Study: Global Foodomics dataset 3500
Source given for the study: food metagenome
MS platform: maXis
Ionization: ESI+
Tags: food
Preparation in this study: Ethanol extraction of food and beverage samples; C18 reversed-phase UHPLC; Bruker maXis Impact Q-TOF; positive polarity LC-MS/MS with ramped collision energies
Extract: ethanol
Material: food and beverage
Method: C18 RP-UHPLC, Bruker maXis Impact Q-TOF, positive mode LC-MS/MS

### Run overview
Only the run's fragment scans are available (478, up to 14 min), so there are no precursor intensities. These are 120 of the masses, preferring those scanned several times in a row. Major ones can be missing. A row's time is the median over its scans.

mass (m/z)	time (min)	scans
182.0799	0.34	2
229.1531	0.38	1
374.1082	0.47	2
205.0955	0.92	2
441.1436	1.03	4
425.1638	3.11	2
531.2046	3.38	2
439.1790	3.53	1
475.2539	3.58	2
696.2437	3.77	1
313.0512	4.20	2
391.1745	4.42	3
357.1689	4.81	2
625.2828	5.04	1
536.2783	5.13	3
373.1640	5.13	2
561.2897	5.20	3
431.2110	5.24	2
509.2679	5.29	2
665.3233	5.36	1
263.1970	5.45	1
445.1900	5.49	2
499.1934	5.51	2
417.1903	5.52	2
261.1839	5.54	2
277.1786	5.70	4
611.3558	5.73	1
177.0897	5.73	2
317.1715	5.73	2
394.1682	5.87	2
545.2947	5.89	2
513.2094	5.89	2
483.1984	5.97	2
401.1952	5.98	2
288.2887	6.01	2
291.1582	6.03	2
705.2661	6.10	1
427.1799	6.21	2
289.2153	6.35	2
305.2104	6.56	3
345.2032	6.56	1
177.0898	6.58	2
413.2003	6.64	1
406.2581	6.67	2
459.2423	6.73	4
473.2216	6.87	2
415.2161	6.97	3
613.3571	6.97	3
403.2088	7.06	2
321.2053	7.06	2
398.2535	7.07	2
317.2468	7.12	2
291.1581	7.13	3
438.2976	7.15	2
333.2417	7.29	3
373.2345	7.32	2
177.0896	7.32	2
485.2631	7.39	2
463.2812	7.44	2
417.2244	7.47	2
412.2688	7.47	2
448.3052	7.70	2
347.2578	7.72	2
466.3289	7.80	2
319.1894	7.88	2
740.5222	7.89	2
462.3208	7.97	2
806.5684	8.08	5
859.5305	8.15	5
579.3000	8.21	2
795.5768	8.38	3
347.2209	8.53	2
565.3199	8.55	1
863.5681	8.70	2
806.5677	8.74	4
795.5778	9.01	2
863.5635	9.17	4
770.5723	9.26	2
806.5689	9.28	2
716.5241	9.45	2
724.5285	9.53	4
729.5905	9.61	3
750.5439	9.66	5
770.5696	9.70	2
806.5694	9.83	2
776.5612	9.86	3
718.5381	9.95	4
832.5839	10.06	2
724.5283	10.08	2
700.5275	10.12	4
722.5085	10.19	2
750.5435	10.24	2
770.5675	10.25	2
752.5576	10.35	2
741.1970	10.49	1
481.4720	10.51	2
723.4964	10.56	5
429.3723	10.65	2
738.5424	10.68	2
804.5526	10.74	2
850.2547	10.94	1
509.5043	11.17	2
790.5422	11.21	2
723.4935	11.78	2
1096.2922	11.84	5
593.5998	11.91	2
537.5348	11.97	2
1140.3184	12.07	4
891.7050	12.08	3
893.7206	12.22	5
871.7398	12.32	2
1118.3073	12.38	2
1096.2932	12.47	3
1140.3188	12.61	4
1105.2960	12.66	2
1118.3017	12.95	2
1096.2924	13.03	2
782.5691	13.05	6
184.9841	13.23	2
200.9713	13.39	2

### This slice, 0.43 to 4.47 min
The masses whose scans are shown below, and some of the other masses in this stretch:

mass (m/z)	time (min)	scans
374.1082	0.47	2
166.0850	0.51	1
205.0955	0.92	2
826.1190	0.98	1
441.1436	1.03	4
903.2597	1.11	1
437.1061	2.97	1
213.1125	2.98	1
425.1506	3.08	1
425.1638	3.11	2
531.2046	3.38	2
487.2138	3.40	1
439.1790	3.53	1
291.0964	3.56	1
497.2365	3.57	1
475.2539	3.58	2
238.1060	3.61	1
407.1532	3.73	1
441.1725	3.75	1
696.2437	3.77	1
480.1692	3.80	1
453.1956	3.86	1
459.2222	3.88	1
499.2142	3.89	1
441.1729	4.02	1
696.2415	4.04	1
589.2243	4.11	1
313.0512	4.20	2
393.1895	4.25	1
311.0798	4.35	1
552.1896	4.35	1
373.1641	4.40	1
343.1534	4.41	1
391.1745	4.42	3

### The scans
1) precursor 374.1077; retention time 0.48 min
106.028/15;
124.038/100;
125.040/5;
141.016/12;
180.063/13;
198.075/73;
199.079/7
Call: C15H20NO10+; most likely C15H19NO10 as [M+H]+. No structure assigned. Estimated probability 0.97.
Possible structures for C15H19NO10 [M+H]+ (probability):
  O=C(OCC(O)COC1OC(C(=O)O)C(O)C(O)C1O)c1cccnc1 (in silico) (0.15)
  O=C(OCC(CO)OC1OC(C(=O)O)C(O)C(O)C1O)c1cccnc1 (in silico) (0.06)
  something else (0.79)
Fragment ions:
  m/z 198.075 C9H12NO4+
  m/z 180.063 C9H10NO3+
  m/z 141.016 C6H5O4+
  m/z 124.038 C6H6NO2+
  m/z 106.028 C6H4NO+

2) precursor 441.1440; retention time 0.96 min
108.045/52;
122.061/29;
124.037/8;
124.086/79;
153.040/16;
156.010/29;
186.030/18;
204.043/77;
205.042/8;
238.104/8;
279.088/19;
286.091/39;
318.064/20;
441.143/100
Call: Likely Cc1cc(C)nc(NS(=O)(=O)c2ccc(NC3OC(CO)C(O)C(O)C3O)cc2)n1 (C18H24N4O7S, [M+H]+). Estimated probability 0.74. Class: Benzene and substituted derivatives.
Possible structures for C18H24N4O7S [M+H]+ (probability):
  Cc1cc(C)nc(NS(=O)(=O)c2ccc(NC3OC(CO)C(O)C(O)C3O)cc2)n1 (0.74)
  something else (0.26)
Fragment ions:
  m/z 441.143 C18H25N4O7S+ (precursor)
  m/z 186.030 C6H8N3O2S+
  m/z 156.010 C6H6NO2S+
  m/z 153.040 C5H5N4O2+
  m/z 124.086 C6H10N3+
  m/z 108.045 C6H6NO+

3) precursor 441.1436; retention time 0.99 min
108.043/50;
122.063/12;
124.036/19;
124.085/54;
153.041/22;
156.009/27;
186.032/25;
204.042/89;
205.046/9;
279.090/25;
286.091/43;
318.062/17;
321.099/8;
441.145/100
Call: Mass differences fit C6H10O5 to 279.090.

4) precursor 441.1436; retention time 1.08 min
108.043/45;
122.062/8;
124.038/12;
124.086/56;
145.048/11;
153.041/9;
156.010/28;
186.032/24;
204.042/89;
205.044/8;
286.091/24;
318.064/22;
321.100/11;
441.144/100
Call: Likely Cc1cc(C)nc(NS(=O)(=O)c2ccc(NC3OC(CO)C(O)C(O)C3O)cc2)n1 (C18H24N4O7S, [M+H]+). Estimated probability 0.75.
Possible structures for C18H24N4O7S [M+H]+ (probability):
  Cc1cc(C)nc(NS(=O)(=O)c2ccc(NC3OC(CO)C(O)C(O)C3O)cc2)n1 (0.75)
  something else (0.25)
Fragment ions:
  m/z 441.144 C18H25N4O7S+ (precursor)
  m/z 156.010 C6H6NO2S+
  m/z 124.086 C6H10N3+
  m/z 124.038 C6H6NO2+
  m/z 122.062 C4H12NOS+
  m/z 108.043 C6H6NO+

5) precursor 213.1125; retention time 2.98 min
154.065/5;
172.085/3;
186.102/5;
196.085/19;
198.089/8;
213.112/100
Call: The ion is C12H13N4+. Estimated probability 0.97.
Fragment ions:
  m/z 213.112 C12H13N4+ (precursor)
  m/z 196.085 C12H10N3+
  m/z 186.102 C11H12N3+
  m/z 172.085 C10H10N3+
  m/z 154.065 C11H8N+

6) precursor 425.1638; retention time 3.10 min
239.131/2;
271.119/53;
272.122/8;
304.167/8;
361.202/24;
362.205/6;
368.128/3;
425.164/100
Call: Ranked ion formulas (unconfirmed): C22H30KN2O2S+, score 0.81; C22H25N4O3S+, score 0.17. Top candidate: [M+K]+ of C22H30N2O2S. Under C22H30KN2O2S+: peaks explained: 361.202 C22H30KN2+, 271.119 C14H20KN2O+.

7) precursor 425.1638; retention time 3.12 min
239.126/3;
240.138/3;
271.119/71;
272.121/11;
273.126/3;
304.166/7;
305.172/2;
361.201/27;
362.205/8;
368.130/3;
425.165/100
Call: Ranked ion formulas (unconfirmed): C22H30KN2O2S+, score 0.71; C22H25N4O3S+, score 0.19; C21H31O5P2+, score 0.09. Top candidate: [M+K]+ of C22H30N2O2S. Under C22H30KN2O2S+: assigned product ions: 361.201 C22H30KN2+, 271.119 C14H20KN2O+.

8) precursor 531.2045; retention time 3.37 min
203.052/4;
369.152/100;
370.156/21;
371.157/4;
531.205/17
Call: C22H36NaO13+; most likely C22H36O13 as [M+Na]+. No structure assigned. Estimated probability 0.99.

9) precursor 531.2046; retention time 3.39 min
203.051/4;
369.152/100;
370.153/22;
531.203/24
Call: C22H36NaO13+; most likely C22H36O13 as [M+Na]+. No structure assigned. Estimated probability 0.99.

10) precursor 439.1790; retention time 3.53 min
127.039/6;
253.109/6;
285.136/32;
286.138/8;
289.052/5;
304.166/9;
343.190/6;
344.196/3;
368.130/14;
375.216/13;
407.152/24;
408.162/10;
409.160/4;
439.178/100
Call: Mass differences fit CH4O to 407.152. Ranked ion formulas (unconfirmed): C23H27N4O3S+, score 0.19.

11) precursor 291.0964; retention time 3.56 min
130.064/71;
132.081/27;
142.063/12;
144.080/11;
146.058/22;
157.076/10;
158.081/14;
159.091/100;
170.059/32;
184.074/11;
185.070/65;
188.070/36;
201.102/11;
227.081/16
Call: Tentatively Malonyltryptophan, O=C(O)CC(=O)NC(Cc1c[nH]c2ccccc12)C(=O)O (C14H14N2O5, [M+H]+). Estimated probability 0.66. Class: Carboxylic acids and derivatives.
Possible structures for C14H14N2O5 [M+H]+ (probability):
  Malonyltryptophan, O=C(O)CC(=O)NC(Cc1c[nH]c2ccccc12)C(=O)O (0.66)
  something else (0.34)
Fragment ions:
  m/z 227.081 C13H11N2O2+
  m/z 201.102 C12H13N2O+
  m/z 188.070 C11H10NO2+
  m/z 185.070 C11H9N2O+
  m/z 170.059 C11H8NO+
  m/z 159.091 C10H11N2+
  m/z 157.076 C10H9N2+
  m/z 146.058 C9H8NO+
  m/z 144.080 C10H10N+
  m/z 142.063 C10H8N+
  m/z 132.081 C9H10N+
  m/z 130.064 C9H8N+

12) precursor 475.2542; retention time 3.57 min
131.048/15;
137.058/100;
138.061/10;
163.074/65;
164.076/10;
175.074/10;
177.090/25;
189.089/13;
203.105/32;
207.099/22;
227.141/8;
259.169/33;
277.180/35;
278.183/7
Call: C23H39O10+; most likely C23H38O10 as [M+H]+. No structure assigned. Estimated probability 0.99.
Fragment ions:
  m/z 277.180 C17H25O3+
  m/z 259.169 C17H23O2+
  m/z 227.141 C16H19O+
  m/z 207.099 C12H15O3+
  m/z 203.105 C13H15O2+
  m/z 189.089 C12H13O2+
  m/z 177.090 C11H13O2+
  m/z 175.074 C11H11O2+
  m/z 163.074 C10H11O2+
  m/z 137.058 C8H9O2+
  m/z 131.048 C9H7O+

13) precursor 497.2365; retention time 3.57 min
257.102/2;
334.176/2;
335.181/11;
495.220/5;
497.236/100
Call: Elutes with scan 12, and together they fit one molecule, C23H38O10, as [M+H]+ there and [M+Na]+ here. So this ion is probably C23H38NaO10+.
Fragment ions:
  m/z 497.236 C23H38NaO10+ (precursor)
  m/z 335.181 C17H28NaO5+
  m/z 257.102 C12H17O6+

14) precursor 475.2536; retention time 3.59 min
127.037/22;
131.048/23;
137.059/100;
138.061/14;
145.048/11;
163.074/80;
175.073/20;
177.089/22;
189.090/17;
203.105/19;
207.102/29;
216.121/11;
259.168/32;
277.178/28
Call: C23H39O10+; most likely C23H38O10 as [M+H]+. No structure assigned. Estimated probability 0.99. Class: Fatty Acyls.
Fragment ions:
  m/z 277.178 C17H25O3+
  m/z 259.168 C17H23O2+
  m/z 207.102 C12H15O3+
  m/z 203.105 C13H15O2+
  m/z 189.090 C12H13O2+
  m/z 177.089 C11H13O2+
  m/z 175.073 C11H11O2+
  m/z 163.074 C10H11O2+
  m/z 145.048 C6H9O4+
  m/z 137.059 C8H9O2+
  m/z 131.048 C9H7O+
  m/z 127.037 C6H7O3+

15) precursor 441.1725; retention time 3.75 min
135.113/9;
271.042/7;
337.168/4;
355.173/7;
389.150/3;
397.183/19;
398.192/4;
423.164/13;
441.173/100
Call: C19H30NaO10+; most likely C19H30O10 as [M+Na]+. No structure assigned. This scan alone may not settle the call. Estimated probability 0.93.
Possible structures for C19H30O10 [M+Na]+ (probability):
  CC(C)C1=CC(OC2OC(COC(=O)CC(=O)O)C(O)C(O)C2O)C(C)(O)CC1 (0.15)
  C=CC(C)(O)CCC=C(C)COC1OC(COC(=O)CC(=O)O)C(O)C(O)C1O (in silico) (0.04)
  something else (0.81)
Fragment ions:
  m/z 441.173 C19H30NaO10+ (precursor)
  m/z 397.183 C18H30NaO8+

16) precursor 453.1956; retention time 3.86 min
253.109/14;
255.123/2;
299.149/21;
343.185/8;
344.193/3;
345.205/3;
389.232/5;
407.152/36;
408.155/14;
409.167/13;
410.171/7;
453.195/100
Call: Mass differences fit C2H6O to 407.152. Ranked ion formulas (unconfirmed): C24H29N4O3S+, score 0.17.

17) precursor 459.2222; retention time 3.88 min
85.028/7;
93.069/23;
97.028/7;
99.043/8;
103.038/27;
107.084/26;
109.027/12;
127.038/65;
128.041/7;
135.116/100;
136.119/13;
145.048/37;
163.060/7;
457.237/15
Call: The ion is C22H35O10+. Estimated probability 0.99.
Fragment ions:
  m/z 163.060 C6H11O5+
  m/z 145.048 C6H9O4+
  m/z 135.116 C10H15+
  m/z 127.038 C6H7O3+
  m/z 109.027 C6H5O2+
  m/z 107.084 C8H11+
  m/z 103.038 C4H7O3+
  m/z 99.043 C5H7O2+
  m/z 97.028 C5H5O2+
  m/z 93.069 C7H9+
  m/z 85.028 C4H5O2+

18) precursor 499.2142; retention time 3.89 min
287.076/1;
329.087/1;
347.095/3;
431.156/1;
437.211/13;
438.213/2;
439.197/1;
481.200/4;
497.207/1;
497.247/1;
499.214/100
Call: C22H36NaO11+; most likely C22H36O11 as [M+Na]+. No structure assigned. Estimated probability 0.91. Class: Saccharolipids. This scan alone may not settle the call.
Possible structures for C22H36O11 [M+Na]+ (probability):
  CC(O)(CC(=O)O)CC(=O)OCC1OC(OC2CC3C(O)CC2(C)C3(C)C)C(O)C(O)C1O (0.19)
  something else (0.81)
Fragment ions:
  m/z 499.214 C22H36NaO11+ (precursor)
  m/z 481.200 C22H34NaO10+
  m/z 439.197 C22H31O9+
  m/z 437.211 C21H34NaO8+
  m/z 329.087 C14H17O9+
  m/z 287.076 C12H15O8+

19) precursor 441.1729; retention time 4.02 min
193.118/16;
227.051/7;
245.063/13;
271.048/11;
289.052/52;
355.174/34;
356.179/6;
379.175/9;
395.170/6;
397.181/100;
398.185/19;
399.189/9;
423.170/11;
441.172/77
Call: C19H30NaO10+; most likely C19H30O10 as [M+Na]+. No structure assigned. Estimated probability 0.90.
Fragment ions:
  m/z 441.172 C19H30NaO10+ (precursor)
  m/z 397.181 C18H30NaO8+
  m/z 355.174 C18H27O7+
  m/z 227.051 C8H12NaO6+
  m/z 193.118 C10H18NaO2+

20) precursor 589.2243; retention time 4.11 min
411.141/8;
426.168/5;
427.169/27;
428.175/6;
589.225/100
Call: C28H38NaO12+; most likely C28H38O12 as [M+Na]+. No structure assigned. Estimated probability 0.99.
Fragment ions:
  m/z 589.225 C28H38NaO12+ (precursor)
  m/z 427.169 C22H28NaO7+

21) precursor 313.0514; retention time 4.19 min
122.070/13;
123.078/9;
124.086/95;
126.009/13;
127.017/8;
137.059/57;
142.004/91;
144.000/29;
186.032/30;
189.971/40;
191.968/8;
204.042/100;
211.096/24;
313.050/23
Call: Tentatively Cc1cc(C)nc(NS(=O)(=O)c2ccc(N)c(Cl)c2)n1 (C12H13ClN4O2S, [M+H]+). Estimated probability 0.64.
Possible structures for C12H13ClN4O2S [M+H]+ (probability):
  Cc1cc(C)nc(NS(=O)(=O)c2ccc(N)c(Cl)c2)n1 (0.64)
  Cc1cc(C)nc(NS(=O)(=O)c2ccc(N)cc2Cl)n1 (0.05)
  something else (0.31)
Fragment ions:
  m/z 313.050 C12H14ClN4O2S+ (precursor)
  m/z 211.096 C12H11N4+
  m/z 189.971 C6H5ClNO2S+
  m/z 142.004 C6H5ClNO+
  m/z 124.086 C6H10N3+
  m/z 122.070 C6H8N3+

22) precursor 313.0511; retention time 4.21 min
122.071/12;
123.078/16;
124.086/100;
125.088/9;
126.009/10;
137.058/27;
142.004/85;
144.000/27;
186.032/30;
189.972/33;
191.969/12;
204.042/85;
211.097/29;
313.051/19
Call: Tentatively Cc1cc(C)nc(NS(=O)(=O)c2ccc(N)c(Cl)c2)n1 (C12H13ClN4O2S, [M+H]+). Estimated probability 0.65.
Possible structures for C12H13ClN4O2S [M+H]+ (probability):
  Cc1cc(C)nc(NS(=O)(=O)c2ccc(N)c(Cl)c2)n1 (0.65)
  Cc1cc(C)nc(NS(=O)(=O)c2ccc(N)cc2Cl)n1 (0.05)
  something else (0.30)
Fragment ions:
  m/z 313.051 C12H14ClN4O2S+ (precursor)
  m/z 211.097 C12H11N4+
  m/z 189.972 C6H5ClNO2S+
  m/z 142.004 C6H5ClNO+
  m/z 126.009 C6H5ClN+
  m/z 124.086 C6H10N3+

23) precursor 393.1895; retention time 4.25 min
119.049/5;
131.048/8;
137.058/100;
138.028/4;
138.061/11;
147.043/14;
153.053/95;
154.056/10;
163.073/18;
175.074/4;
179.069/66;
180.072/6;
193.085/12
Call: Tentatively COc1cc(CCC(O)CC(O)CCc2cc(O)c(O)c(OC)c2)ccc1O (C21H28O7, [M+H]+). Estimated probability 0.56.
Possible structures for C21H28O7 [M+H]+ (probability):
  COc1cc(CCC(O)CC(O)CCc2cc(O)c(O)c(OC)c2)ccc1O (0.56)
  COc1ccc(CCC(O)CC(O)CCc2cc(O)c(O)c(OC)c2)cc1O (0.06)
  something else (0.38)
Fragment ions:
  m/z 193.085 C11H13O3+
  m/z 179.069 C10H11O3+
  m/z 175.074 C11H11O2+
  m/z 163.073 C10H11O2+
  m/z 153.053 C8H9O3+
  m/z 147.043 C9H7O2+
  m/z 137.058 C8H9O2+
  m/z 131.048 C9H7O+
  m/z 119.049 C8H7O+

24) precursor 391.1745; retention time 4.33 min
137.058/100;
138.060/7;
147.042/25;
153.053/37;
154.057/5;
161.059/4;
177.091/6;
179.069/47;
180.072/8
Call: Tentatively COc1cc(CCC(=O)CC(O)CCc2cc(O)c(O)c(OC)c2)ccc1O (C21H26O7, [M+H]+). Estimated probability 0.62.
Possible structures for C21H26O7 [M+H]+ (probability):
  COc1cc(CCC(=O)CC(O)CCc2cc(O)c(O)c(OC)c2)ccc1O (0.62)
  COc1cc(CCC(=O)CC(O)CCc2ccc(O)c(OCO)c2)ccc1O (0.04)
  something else (0.34)
Fragment ions:
  m/z 179.069 C10H11O3+
  m/z 177.091 C11H13O2+
  m/z 153.053 C8H9O3+
  m/z 147.042 C9H7O2+
  m/z 137.058 C8H9O2+

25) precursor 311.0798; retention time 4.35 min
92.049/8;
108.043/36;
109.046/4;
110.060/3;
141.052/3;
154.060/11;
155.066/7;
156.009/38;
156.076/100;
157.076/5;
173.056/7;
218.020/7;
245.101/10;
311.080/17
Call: Likely Sulfadimethoxine, COc1cc(NS(=O)(=O)c2ccc(N)cc2)nc(OC)n1 (C12H14N4O4S, [M+H]+). Estimated probability 0.79.
Possible structures for C12H14N4O4S [M+H]+ (probability):
  Sulfadimethoxine, COc1cc(NS(=O)(=O)c2ccc(N)cc2)nc(OC)n1 (0.79)
  sulphamoprine, COc1cc(OC)nc(NS(=O)(=O)c2ccc(N)cc2)n1 (0.09)
  Sulfadoxine, COc1ncnc(NS(=O)(=O)c2ccc(N)cc2)c1OC (0.05)
  something else (0.07)
Fragment ions:
  m/z 311.080 C12H15N4O4S+ (precursor)
  m/z 245.101 C12H13N4O2+
  m/z 173.056 C6H9N2O4+
  m/z 157.076 C10H9N2+
  m/z 156.076 C6H10N3O2+
  m/z 156.009 C6H6NO2S+
  m/z 154.060 C6H8N3O2+
  m/z 108.043 C6H6NO+
  m/z 92.049 C6H6N+

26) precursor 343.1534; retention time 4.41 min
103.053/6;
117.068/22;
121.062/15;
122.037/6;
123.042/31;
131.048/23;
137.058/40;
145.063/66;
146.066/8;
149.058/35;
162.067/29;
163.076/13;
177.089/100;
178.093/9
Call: The ion is C20H23O5+. Estimated probability 1.00.
Fragment ions:
  m/z 177.089 C11H13O2+
  m/z 149.058 C9H9O2+
  m/z 145.063 C10H9O+
  m/z 137.058 C8H9O2+
  m/z 131.048 C9H7O+
  m/z 123.042 C7H7O2+
  m/z 117.068 C9H9+
  m/z 103.053 C8H7+

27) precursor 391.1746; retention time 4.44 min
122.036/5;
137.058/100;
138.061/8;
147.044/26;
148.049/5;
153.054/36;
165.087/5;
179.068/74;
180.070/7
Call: Tentatively COc1cc(CCC(=O)CC(O)CCc2cc(O)c(O)c(OC)c2)ccc1O (C21H26O7, [M+H]+). Estimated probability 0.62. Class: Diarylheptanoids.
Possible structures for C21H26O7 [M+H]+ (probability):
  COc1cc(CCC(=O)CC(O)CCc2cc(O)c(O)c(OC)c2)ccc1O (0.62)
  COc1cc(CCC(=O)CC(O)CCc2ccc(O)c(OCO)c2)ccc1O (0.04)
  something else (0.34)
Fragment ions:
  m/z 179.068 C10H11O3+
  m/z 153.054 C8H9O3+
  m/z 147.044 C9H7O2+
  m/z 137.058 C8H9O2+

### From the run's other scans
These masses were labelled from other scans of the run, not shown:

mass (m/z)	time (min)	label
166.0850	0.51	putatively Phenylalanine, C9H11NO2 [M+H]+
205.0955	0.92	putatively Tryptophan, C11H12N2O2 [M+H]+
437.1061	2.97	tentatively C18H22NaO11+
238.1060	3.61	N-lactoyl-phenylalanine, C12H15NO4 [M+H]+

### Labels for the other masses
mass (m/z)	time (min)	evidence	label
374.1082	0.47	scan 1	probably C15H19NO10 [M+H]+
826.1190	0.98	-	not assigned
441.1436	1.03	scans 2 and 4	likely Cc1cc(C)nc(NS(=O)(=O)c2ccc(NC3OC(CO)C(O)C(O)C3O)cc2)n1, C18H24N4O7S [M+H]+
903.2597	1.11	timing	probably [2M+Na]+ of the molecule that gives 441.1436 (C18H24N4O7S)
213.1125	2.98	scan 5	C12H13N4+
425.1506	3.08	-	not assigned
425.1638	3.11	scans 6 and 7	not assigned
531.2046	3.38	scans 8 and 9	probably C22H36O13 [M+Na]+
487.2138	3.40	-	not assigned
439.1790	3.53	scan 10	not assigned
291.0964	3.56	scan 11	tentatively Malonyltryptophan, C14H14N2O5 [M+H]+
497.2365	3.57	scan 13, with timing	probably [M+Na]+ of the molecule that gives 475.2539 (C23H38O10)
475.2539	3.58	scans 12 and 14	probably C23H38O10 [M+H]+
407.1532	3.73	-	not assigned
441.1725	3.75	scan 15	probably C19H30O10 [M+Na]+
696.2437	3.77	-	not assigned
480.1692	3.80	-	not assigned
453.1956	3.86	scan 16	not assigned
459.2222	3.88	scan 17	C22H35O10+
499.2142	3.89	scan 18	probably C22H36O11 [M+Na]+
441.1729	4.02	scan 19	probably C19H30O10 [M+Na]+
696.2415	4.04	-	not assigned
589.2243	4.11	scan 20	probably C28H38O12 [M+Na]+
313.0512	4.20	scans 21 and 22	tentatively Cc1cc(C)nc(NS(=O)(=O)c2ccc(N)c(Cl)c2)n1, C12H13ClN4O2S [M+H]+, often an added standard
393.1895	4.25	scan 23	tentatively COc1cc(CCC(O)CC(O)CCc2cc(O)c(O)c(OC)c2)ccc1O, C21H28O7 [M+H]+
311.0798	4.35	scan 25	likely Sulfadimethoxine, C12H14N4O4S [M+H]+, often an added standard
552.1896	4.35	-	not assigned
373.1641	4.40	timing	probably [M+H-H2O]+ of the molecule that gives 391.1745 (C21H26O7)
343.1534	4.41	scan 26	C20H23O5+
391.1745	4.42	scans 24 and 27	tentatively COc1cc(CCC(=O)CC(O)CCc2cc(O)c(O)c(OC)c2)ccc1O, C21H26O7 [M+H]+

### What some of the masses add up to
- At 1.03 min, 2 masses probably come from one molecule, likely Cc1cc(C)nc(NS(=O)(=O)c2ccc(NC3OC(CO)C(O)C(O)C3O)cc2)n1 (C18H24N4O7S): 441.1436 [M+H]+ and 903.2597 [2M+Na]+.
- At 3.58 min, 2 masses probably come from one molecule, C23H38O10: 475.2539 [M+H]+ and 497.2365 [M+Na]+.
- At 4.42 min, 2 masses probably come from one molecule, tentatively COc1cc(CCC(=O)CC(O)CCc2cc(O)c(O)c(OC)c2)ccc1O (C21H26O7): 391.1745 [M+H]+ and 373.1641 [M+H-H2O]+.